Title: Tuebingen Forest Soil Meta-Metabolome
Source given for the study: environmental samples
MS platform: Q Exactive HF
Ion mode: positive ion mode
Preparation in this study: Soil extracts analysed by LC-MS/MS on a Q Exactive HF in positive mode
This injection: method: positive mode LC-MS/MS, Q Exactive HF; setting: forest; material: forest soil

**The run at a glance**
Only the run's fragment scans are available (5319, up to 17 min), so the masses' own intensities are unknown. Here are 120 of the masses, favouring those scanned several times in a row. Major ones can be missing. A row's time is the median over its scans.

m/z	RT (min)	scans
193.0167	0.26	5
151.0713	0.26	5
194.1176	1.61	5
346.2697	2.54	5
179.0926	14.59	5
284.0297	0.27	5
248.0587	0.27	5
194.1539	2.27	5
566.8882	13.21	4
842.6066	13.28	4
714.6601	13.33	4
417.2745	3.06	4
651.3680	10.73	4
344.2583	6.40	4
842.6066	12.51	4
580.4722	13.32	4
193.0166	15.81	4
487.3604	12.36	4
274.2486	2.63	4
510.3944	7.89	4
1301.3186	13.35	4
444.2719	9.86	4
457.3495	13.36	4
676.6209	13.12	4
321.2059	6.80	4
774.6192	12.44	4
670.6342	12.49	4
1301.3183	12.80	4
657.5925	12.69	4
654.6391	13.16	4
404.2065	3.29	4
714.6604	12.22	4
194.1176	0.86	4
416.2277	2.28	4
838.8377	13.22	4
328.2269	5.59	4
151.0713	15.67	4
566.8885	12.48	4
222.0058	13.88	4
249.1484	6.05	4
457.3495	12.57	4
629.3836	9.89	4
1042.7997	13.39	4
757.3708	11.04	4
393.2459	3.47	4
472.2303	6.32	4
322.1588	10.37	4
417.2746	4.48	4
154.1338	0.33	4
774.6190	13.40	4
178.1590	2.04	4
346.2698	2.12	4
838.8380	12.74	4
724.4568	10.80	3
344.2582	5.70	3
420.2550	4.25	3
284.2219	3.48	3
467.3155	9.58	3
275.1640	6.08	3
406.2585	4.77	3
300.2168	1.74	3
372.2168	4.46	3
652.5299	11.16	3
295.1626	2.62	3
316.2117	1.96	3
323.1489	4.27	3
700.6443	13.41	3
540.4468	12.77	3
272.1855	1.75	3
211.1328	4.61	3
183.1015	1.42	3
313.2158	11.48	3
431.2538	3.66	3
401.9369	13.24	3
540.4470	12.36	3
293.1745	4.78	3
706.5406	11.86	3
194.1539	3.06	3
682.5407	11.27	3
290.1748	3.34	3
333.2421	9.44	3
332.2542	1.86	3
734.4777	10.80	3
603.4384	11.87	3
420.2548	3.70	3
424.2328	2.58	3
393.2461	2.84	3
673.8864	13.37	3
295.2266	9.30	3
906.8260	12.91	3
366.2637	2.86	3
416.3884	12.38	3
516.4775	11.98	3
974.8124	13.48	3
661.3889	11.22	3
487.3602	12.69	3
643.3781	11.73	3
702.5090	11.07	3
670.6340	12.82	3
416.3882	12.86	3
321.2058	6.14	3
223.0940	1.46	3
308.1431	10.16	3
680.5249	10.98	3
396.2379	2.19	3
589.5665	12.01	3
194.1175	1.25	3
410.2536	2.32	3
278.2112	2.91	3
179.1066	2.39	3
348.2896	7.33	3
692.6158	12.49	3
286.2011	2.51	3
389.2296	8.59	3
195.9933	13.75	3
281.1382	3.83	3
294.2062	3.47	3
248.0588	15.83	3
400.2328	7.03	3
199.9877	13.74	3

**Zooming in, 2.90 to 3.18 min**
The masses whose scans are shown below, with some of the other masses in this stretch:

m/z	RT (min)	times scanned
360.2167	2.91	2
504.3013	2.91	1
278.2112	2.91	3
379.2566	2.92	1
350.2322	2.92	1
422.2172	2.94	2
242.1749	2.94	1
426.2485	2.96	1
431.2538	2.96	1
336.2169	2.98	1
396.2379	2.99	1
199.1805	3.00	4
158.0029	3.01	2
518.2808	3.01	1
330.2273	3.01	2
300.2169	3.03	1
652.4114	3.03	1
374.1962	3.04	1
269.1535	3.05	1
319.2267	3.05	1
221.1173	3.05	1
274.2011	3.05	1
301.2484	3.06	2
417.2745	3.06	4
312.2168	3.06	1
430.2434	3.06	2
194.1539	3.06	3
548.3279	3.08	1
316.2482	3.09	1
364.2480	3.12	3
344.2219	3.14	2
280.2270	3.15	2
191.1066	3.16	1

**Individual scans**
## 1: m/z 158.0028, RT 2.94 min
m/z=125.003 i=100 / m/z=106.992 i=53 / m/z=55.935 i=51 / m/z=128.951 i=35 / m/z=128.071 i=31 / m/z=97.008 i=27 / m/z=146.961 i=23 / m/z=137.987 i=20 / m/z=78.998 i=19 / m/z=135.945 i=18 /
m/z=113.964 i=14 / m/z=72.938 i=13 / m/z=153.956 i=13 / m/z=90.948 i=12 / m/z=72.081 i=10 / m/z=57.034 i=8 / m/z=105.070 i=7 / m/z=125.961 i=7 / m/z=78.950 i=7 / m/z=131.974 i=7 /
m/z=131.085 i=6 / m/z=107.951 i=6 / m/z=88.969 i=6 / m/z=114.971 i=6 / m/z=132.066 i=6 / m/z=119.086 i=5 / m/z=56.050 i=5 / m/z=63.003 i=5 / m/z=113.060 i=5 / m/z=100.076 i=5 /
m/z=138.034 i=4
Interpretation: No annotation.

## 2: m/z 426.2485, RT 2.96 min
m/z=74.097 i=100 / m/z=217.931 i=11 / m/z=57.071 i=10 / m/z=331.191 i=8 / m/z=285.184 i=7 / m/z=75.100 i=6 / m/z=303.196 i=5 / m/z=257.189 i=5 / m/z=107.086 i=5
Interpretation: Ion formula probably C22H36NO7+.
Peak assignments: m/z 57.071 C4H9+; m/z 74.097 C4H12N+; m/z 107.086 C8H11+; m/z 257.189 C18H25O+ (loss of C4H11NO6); m/z 303.196 C19H27O3+ (loss of C3H9NO4); m/z 331.191 C20H27O4+

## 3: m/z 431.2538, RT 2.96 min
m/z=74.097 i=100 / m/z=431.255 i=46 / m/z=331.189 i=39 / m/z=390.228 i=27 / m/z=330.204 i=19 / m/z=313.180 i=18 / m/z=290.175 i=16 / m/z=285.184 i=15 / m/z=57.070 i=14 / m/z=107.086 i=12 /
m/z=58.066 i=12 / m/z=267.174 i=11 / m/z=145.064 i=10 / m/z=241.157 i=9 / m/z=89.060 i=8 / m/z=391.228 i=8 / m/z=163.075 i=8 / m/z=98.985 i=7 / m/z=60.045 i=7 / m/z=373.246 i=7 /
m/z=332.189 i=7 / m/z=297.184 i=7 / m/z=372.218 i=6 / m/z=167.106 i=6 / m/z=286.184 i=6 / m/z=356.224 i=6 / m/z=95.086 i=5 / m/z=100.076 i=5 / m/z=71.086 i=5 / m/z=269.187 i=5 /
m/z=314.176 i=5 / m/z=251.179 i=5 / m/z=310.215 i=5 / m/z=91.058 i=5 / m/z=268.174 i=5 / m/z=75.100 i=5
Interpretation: Ion formula probably C24H35N2O5+. Another ion of the same compound would help confirm this.
Peak assignments: m/z 57.070 C4H9+; m/z 58.066 C3H8N+; m/z 60.045 C2H6NO+; m/z 71.086 C5H11+; m/z 74.097 C4H12N+; m/z 95.086 C7H11+; m/z 100.076 C5H10NO+; m/z 107.086 C8H11+; m/z 145.064 C10H9O+; m/z 163.075 C10H11O2+; m/z 167.106 C10H15O2+; m/z 269.187 C14H25N2O3+ (loss of C10H10O2); m/z 290.175 C17H24NO3+ (loss of C7H11NO2); m/z 313.180 C20H25O3+ (loss of C4H10N2O2); m/z 314.176 C19H24NO3+ (loss of C5H11NO2); m/z 372.218 C22H30NO4+ (loss of C2H5NO); m/z 390.228 C22H32NO5+ (loss of C2H3N); m/z 431.255 C24H35N2O5+ (precursor)

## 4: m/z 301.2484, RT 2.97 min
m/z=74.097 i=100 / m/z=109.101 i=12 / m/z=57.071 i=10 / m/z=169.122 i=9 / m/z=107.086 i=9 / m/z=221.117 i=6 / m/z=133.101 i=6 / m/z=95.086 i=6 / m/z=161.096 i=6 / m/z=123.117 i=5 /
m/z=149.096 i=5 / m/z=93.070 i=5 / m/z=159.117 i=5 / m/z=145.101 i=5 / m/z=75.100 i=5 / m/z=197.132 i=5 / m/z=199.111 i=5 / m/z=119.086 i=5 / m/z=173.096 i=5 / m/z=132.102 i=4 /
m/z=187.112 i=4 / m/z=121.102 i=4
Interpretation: Ion formula probably C16H33N2O3+. Another ion of the same compound would help confirm this.
Peak assignments: m/z 57.071 C4H9+; m/z 74.097 C4H12N+; m/z 93.070 C7H9+; m/z 95.086 C7H11+; m/z 107.086 C8H11+; m/z 109.101 C8H13+ (loss of C8H20N2O3); m/z 119.086 C9H11+; m/z 132.102 C6H14NO2+ (loss of C10H19NO); m/z 161.096 C11H13O+; m/z 169.122 C10H17O2+ (loss of C6H16N2O)

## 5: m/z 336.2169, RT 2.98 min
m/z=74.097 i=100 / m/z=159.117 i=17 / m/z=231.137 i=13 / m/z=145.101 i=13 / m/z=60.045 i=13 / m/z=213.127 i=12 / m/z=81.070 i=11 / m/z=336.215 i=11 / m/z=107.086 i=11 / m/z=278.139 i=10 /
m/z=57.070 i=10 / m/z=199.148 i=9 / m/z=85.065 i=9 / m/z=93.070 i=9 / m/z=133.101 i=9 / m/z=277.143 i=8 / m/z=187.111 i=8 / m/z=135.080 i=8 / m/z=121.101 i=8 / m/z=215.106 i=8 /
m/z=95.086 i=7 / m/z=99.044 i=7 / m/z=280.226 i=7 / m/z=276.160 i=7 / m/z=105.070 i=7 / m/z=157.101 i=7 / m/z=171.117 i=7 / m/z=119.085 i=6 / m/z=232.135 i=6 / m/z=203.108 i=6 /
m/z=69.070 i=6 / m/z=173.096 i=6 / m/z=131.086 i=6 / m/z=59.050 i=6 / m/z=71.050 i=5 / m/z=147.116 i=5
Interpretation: Ion formula probably C19H30NO4+.
Peak assignments: m/z 57.070 C4H9+; m/z 59.050 C3H7O+; m/z 60.045 C2H6NO+; m/z 69.070 C5H9+; m/z 71.050 C4H7O+; m/z 74.097 C4H12N+; m/z 81.070 C6H9+; m/z 85.065 C5H9O+; m/z 93.070 C7H9+; m/z 95.086 C7H11+; m/z 99.044 C5H7O2+; m/z 105.070 C8H9+; m/z 107.086 C8H11+; m/z 119.085 C9H11+; m/z 135.080 C9H11O+; m/z 157.101 C12H13+ (loss of C7H17NO4); m/z 171.117 C13H15+ (loss of C6H15NO4); m/z 173.096 C12H13O+ (loss of C7H17NO3); m/z 187.111 C13H15O+ (loss of C6H15NO3); m/z 199.148 C15H19+ (loss of C4H11NO4); m/z 203.108 C13H15O2+ (loss of C6H15NO2); m/z 276.160 C16H22NO3+ (loss of C3H8O); m/z 277.143 C16H21O4+ (loss of C3H9N); m/z 278.139 C15H20NO4+ (loss of C4H10); m/z 336.215 C19H30NO4+ (precursor)

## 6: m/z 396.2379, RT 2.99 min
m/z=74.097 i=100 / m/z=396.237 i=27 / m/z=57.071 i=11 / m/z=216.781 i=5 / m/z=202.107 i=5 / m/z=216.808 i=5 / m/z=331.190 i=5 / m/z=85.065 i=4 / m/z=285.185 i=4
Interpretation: Ion formula probably C21H34NO6+.
Peak assignments: m/z 57.071 C4H9+; m/z 74.097 C4H12N+; m/z 85.065 C5H9O+; m/z 202.107 C9H16NO4+ (loss of C12H18O2); m/z 285.185 C19H25O2+; m/z 331.190 C20H27O4+; m/z 396.237 C21H34NO6+ (precursor)

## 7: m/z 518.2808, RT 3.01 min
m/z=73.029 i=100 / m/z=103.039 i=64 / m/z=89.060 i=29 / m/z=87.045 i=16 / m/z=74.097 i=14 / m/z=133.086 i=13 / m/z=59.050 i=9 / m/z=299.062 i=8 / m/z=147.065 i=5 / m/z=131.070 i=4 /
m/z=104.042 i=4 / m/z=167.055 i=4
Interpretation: Ion C21H44NO13+, likely [M+NH4]+ of C21H40O13; structure open. Class: Carboxylic acids and derivatives.
Peak assignments: m/z 59.050 C3H7O+; m/z 73.029 C3H5O2+; m/z 87.045 C4H7O2+; m/z 89.060 C4H9O2+; m/z 103.039 C4H7O3+; m/z 131.070 C6H11O3+; m/z 147.065 C6H11O4+; m/z 167.055 C5H11O6+
Possible structures for C21H40O13 [M+NH4]+ (probability): O=COCCOCCOCCOCCOCCOCCOCCOCCOCCOCC(=O)O (in silico): 12%; COC(=O)COCCOCCOCCOCCOCCOCCOCCOCCOCC(=O)O: 5%; not listed: 83%

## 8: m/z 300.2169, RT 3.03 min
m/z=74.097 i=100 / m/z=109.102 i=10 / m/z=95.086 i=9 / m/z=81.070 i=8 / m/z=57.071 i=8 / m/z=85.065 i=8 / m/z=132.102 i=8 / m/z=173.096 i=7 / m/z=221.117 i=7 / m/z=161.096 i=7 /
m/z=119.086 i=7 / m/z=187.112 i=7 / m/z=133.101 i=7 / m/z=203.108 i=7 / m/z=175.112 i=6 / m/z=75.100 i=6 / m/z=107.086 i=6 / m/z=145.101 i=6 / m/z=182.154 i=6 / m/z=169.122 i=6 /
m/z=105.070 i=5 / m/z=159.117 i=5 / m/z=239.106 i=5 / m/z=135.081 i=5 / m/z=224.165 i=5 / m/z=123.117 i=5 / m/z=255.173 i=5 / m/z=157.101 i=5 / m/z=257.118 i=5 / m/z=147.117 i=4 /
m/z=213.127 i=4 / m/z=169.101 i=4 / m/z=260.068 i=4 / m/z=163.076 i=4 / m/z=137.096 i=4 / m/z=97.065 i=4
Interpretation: Composition C16H30NO4+; not identified further.
Peak assignments: m/z 57.071 C4H9+; m/z 81.070 C6H9+; m/z 85.065 C5H9O+; m/z 95.086 C7H11+; m/z 97.065 C6H9O+; m/z 105.070 C8H9+; m/z 107.086 C8H11+ (loss of C8H19NO4); m/z 109.102 C8H13+ (loss of C8H17NO4); m/z 119.086 C9H11+; m/z 135.081 C9H11O+; m/z 137.096 C9H13O+ (loss of C7H17NO3); m/z 157.101 C12H13+; m/z 161.096 C11H13O+; m/z 163.076 C10H11O2+; m/z 169.101 C13H13+; m/z 169.122 C10H17O2+ (loss of C6H13NO2); m/z 182.154 C11H20NO+ (loss of C5H10O3); m/z 187.112 C13H15O+; m/z 224.165 C13H22NO2+ (loss of C3H8O2)

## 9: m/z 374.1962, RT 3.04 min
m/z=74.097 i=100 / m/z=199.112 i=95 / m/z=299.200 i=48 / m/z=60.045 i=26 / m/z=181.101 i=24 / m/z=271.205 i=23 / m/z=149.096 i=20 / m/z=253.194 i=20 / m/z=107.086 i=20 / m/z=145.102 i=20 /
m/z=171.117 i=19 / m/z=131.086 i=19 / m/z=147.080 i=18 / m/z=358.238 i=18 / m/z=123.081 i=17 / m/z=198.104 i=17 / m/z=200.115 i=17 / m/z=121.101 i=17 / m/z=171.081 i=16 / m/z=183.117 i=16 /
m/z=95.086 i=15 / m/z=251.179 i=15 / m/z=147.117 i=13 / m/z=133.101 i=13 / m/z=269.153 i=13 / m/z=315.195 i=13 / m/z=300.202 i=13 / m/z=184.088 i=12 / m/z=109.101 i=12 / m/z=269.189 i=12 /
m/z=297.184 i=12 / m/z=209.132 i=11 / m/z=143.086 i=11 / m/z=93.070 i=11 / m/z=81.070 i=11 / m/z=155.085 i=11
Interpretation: Ion formula probably C21H28NO5+.
Peak assignments: m/z 60.045 C2H6NO+; m/z 74.097 C4H12N+; m/z 81.070 C6H9+; m/z 93.070 C7H9+; m/z 95.086 C7H11+; m/z 107.086 C8H11+; m/z 109.101 C8H13+; m/z 123.081 C8H11O+; m/z 143.086 C11H11+; m/z 147.080 C10H11O+; m/z 155.085 C12H11+; m/z 171.081 C12H11O+; m/z 171.117 C13H15+; m/z 181.101 C14H13+ (loss of C7H15NO5); m/z 183.117 C14H15+ (loss of C7H13NO5); m/z 184.088 C13H12O+•; m/z 198.104 C14H14O+•; m/z 199.112 C14H15O+ (loss of C7H13NO4); m/z 209.132 C16H17+ (loss of C5H11NO5); m/z 251.179 C19H23+ (loss of C2H5NO5); m/z 271.205 C19H27O+ (loss of C2HNO4); m/z 299.200 C20H27O2+ (loss of CHNO3); m/z 315.195 C20H27O3+ (loss of CHNO2)

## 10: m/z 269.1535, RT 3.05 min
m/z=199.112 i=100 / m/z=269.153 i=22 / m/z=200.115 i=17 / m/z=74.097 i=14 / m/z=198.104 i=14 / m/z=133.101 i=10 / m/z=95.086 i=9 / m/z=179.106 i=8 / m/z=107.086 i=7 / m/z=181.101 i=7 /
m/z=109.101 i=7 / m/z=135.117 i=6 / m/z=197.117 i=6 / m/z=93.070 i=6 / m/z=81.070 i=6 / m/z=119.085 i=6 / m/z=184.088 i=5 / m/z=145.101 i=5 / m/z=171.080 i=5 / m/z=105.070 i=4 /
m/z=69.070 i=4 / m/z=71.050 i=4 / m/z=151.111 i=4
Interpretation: Composition C18H21O2+; not identified further.
Peak assignments: m/z 69.070 C5H9+; m/z 71.050 C4H7O+ (loss of C14H14O); m/z 81.070 C6H9+ (loss of C12H12O2); m/z 93.070 C7H9+ (loss of C11H12O2); m/z 95.086 C7H11+ (loss of C11H10O2); m/z 105.070 C8H9+ (loss of C10H12O2); m/z 107.086 C8H11+ (loss of C10H10O2); m/z 109.101 C8H13+ (loss of C10H8O2); m/z 119.085 C9H11+ (loss of C9H10O2); m/z 151.111 C10H15O+ (loss of C8H6O); m/z 171.080 C12H11O+ (loss of C6H10O); m/z 179.106 C11H15O2+ (loss of C7H6); m/z 181.101 C14H13+ (loss of C4H8O2); m/z 198.104 C14H14O+•; m/z 199.112 C14H15O+ (loss of C4H6O); m/z 269.153 C18H21O2+ (precursor)

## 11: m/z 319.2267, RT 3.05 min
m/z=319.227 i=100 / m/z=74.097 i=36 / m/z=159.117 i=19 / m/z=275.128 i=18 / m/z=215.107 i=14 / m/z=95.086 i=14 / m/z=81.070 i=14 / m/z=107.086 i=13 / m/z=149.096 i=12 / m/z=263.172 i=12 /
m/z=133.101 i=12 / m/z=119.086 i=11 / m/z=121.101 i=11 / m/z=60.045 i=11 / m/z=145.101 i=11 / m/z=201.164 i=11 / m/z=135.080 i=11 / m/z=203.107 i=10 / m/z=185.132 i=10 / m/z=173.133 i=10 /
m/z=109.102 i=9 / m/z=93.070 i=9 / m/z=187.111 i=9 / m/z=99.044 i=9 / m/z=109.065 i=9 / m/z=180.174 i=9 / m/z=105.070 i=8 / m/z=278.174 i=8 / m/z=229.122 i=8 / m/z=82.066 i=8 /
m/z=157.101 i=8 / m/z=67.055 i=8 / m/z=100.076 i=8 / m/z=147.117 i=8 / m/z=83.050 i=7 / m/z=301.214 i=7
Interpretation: Ion C20H31O3+, likely [M+H]+ of C20H30O3; structure open.
Peak assignments: m/z 67.055 C5H7+; m/z 81.070 C6H9+; m/z 83.050 C5H7O+; m/z 93.070 C7H9+; m/z 95.086 C7H11+; m/z 99.044 C5H7O2+; m/z 105.070 C8H9+; m/z 107.086 C8H11+; m/z 109.065 C7H9O+; m/z 109.102 C8H13+; m/z 119.086 C9H11+; m/z 135.080 C9H11O+ (loss of C11H20O2); m/z 157.101 C12H13+ (loss of C8H18O3); m/z 185.132 C14H17+ (loss of C6H14O3); m/z 187.111 C13H15O+ (loss of C7H16O2); m/z 201.164 C15H21+ (loss of C5H10O3); m/z 203.107 C13H15O2+ (loss of C7H16O); m/z 319.227 C20H31O3+ (precursor)

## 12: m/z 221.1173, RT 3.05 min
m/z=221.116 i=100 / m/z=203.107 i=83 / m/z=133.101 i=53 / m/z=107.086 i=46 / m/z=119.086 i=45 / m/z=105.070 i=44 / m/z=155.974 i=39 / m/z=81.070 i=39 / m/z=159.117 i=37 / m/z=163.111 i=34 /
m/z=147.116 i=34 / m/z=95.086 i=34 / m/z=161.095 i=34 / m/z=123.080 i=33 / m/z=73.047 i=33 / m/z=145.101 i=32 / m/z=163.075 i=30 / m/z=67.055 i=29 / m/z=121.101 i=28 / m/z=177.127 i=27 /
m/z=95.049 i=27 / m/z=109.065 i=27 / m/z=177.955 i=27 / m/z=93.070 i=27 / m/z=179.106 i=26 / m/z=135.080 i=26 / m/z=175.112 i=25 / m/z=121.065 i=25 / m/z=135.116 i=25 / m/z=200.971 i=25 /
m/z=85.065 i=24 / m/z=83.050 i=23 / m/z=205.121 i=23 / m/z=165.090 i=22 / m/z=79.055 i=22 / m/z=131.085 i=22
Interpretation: Mass differences fit H2O to 203.107, C2H2O to 179.106, CO2 to 177.127, CH2O2 to 175.112. By mass alone: 123.080 C8H11O+, 121.065 C8H9O+, 119.086 C9H11+, 109.065 C7H9O+, 107.086 C8H11+, 105.070 C8H9+, 95.086 C7H11+, 95.049 C6H7O+, 93.070 C7H9+, 85.065 C5H9O+, 83.050 C5H7O+, 81.070 C6H9+, 79.055 C6H7+, 67.055 C5H7+.

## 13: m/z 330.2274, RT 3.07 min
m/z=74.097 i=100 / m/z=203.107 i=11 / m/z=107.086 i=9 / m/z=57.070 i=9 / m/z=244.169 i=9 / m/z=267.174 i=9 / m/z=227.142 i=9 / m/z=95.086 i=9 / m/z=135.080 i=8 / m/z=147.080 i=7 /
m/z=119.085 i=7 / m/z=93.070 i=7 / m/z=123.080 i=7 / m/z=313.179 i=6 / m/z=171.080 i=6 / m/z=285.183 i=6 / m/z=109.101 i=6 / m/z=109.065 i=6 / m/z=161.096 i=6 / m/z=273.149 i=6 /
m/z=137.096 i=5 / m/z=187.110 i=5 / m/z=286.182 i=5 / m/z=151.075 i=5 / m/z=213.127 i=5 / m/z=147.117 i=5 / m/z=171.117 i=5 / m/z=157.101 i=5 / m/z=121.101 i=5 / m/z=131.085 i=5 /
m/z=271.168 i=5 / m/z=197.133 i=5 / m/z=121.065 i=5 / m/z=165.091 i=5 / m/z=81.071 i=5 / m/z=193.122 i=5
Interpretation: Ion formula probably C17H32NO5+.
Peak assignments: m/z 57.070 C4H9+; m/z 81.071 C6H9+; m/z 93.070 C7H9+; m/z 95.086 C7H11+; m/z 107.086 C8H11+; m/z 109.065 C7H9O+; m/z 109.101 C8H13+; m/z 119.085 C9H11+; m/z 121.065 C8H9O+; m/z 123.080 C8H11O+; m/z 135.080 C9H11O+; m/z 137.096 C9H13O+ (loss of C8H19NO4); m/z 147.080 C10H11O+; m/z 151.075 C9H11O2+; m/z 157.101 C12H13+; m/z 161.096 C11H13O+; m/z 165.091 C10H13O2+; m/z 171.080 C12H11O+; m/z 171.117 C13H15+; m/z 197.133 C15H17+; m/z 244.169 C16H22NO+

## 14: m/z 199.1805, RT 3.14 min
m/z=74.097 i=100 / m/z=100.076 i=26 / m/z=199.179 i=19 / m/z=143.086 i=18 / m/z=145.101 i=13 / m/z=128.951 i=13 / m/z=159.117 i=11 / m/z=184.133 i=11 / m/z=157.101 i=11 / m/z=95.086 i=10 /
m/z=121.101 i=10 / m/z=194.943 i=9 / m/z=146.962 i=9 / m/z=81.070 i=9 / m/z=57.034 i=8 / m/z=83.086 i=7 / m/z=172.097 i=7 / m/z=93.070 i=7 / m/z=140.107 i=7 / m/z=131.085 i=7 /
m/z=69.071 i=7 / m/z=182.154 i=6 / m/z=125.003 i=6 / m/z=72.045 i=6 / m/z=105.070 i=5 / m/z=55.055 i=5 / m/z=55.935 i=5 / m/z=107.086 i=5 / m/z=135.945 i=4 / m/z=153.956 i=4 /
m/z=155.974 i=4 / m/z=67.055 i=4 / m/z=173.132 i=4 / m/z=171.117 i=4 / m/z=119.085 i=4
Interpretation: Ion formula probably C11H23N2O+.
Peak assignments: m/z 55.055 C4H7+ (loss of C7H16N2O); m/z 57.034 C3H5O+ (loss of C8H18N2); m/z 67.055 C5H7+ (loss of C6H16N2O); m/z 69.071 C5H9+ (loss of C6H14N2O); m/z 72.045 C3H6NO+ (loss of C8H17N); m/z 74.097 C4H12N+ (loss of C7H11NO); m/z 81.070 C6H9+ (loss of C5H14N2O); m/z 83.086 C6H11+ (loss of C5H12N2O); m/z 93.070 C7H9+; m/z 95.086 C7H11+ (loss of C4H12N2O); m/z 100.076 C5H10NO+ (loss of C6H13N); m/z 105.070 C8H9+; m/z 107.086 C8H11+; m/z 140.107 C8H14NO+ (loss of C3H9N); m/z 182.154 C11H20NO+ (loss of NH3); m/z 199.179 C11H23N2O+ (precursor)

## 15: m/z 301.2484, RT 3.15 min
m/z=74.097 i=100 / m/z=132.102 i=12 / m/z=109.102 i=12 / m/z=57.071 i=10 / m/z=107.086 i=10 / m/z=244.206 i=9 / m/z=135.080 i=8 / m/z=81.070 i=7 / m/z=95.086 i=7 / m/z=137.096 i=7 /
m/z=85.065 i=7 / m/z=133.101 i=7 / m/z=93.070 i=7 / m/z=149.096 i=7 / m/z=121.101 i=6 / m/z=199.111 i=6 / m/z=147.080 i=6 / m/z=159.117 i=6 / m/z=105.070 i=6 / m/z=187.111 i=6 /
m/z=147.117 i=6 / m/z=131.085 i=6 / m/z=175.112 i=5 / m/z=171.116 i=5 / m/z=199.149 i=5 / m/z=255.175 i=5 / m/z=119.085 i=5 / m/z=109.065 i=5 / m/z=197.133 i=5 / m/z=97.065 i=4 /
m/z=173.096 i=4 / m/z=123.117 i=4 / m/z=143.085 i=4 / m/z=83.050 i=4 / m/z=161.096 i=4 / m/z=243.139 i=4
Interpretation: Ion formula probably C16H33N2O3+. Another ion of the same compound would help confirm this.
Peak assignments: m/z 57.071 C4H9+; m/z 74.097 C4H12N+; m/z 81.070 C6H9+; m/z 83.050 C5H7O+; m/z 85.065 C5H9O+; m/z 93.070 C7H9+; m/z 95.086 C7H11+; m/z 97.065 C6H9O+; m/z 105.070 C8H9+; m/z 107.086 C8H11+; m/z 109.065 C7H9O+; m/z 109.102 C8H13+ (loss of C8H20N2O3); m/z 119.085 C9H11+; m/z 132.102 C6H14NO2+ (loss of C10H19NO); m/z 135.080 C9H11O+; m/z 137.096 C9H13O+; m/z 143.085 C11H11+; m/z 147.080 C10H11O+; m/z 161.096 C11H13O+

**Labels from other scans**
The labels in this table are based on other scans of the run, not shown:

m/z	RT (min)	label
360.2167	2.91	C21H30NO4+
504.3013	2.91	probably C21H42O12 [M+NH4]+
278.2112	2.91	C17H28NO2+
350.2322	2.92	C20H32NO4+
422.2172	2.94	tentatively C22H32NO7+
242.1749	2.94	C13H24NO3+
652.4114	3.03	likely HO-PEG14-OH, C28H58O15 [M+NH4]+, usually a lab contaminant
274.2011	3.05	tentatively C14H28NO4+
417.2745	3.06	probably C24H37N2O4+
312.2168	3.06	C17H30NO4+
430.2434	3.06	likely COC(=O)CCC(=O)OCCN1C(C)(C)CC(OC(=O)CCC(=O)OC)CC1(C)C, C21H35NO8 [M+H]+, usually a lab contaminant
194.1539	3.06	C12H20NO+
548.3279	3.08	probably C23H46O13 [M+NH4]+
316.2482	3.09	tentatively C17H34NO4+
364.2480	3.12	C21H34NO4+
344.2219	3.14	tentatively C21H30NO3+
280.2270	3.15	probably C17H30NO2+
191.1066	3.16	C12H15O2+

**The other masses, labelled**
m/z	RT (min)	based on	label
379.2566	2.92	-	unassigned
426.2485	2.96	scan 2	tentatively C22H36NO7+
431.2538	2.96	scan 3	tentatively C24H35N2O5+
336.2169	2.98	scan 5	tentatively C19H30NO4+
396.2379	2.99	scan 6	tentatively C21H34NO6+
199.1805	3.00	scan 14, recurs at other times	tentatively C11H23N2O+ (perhaps background, or a peak's tail)
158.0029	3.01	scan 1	unassigned
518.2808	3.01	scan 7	probably C21H40O13 [M+NH4]+
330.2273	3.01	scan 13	tentatively C17H32NO5+
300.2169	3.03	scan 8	C16H30NO4+
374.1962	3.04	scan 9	tentatively C21H28NO5+
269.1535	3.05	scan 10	C18H21O2+
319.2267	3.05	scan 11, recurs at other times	probably C20H30O3 [M+H]+ (perhaps background, or a peak's tail)
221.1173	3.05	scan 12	unassigned
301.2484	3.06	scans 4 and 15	tentatively C16H33N2O3+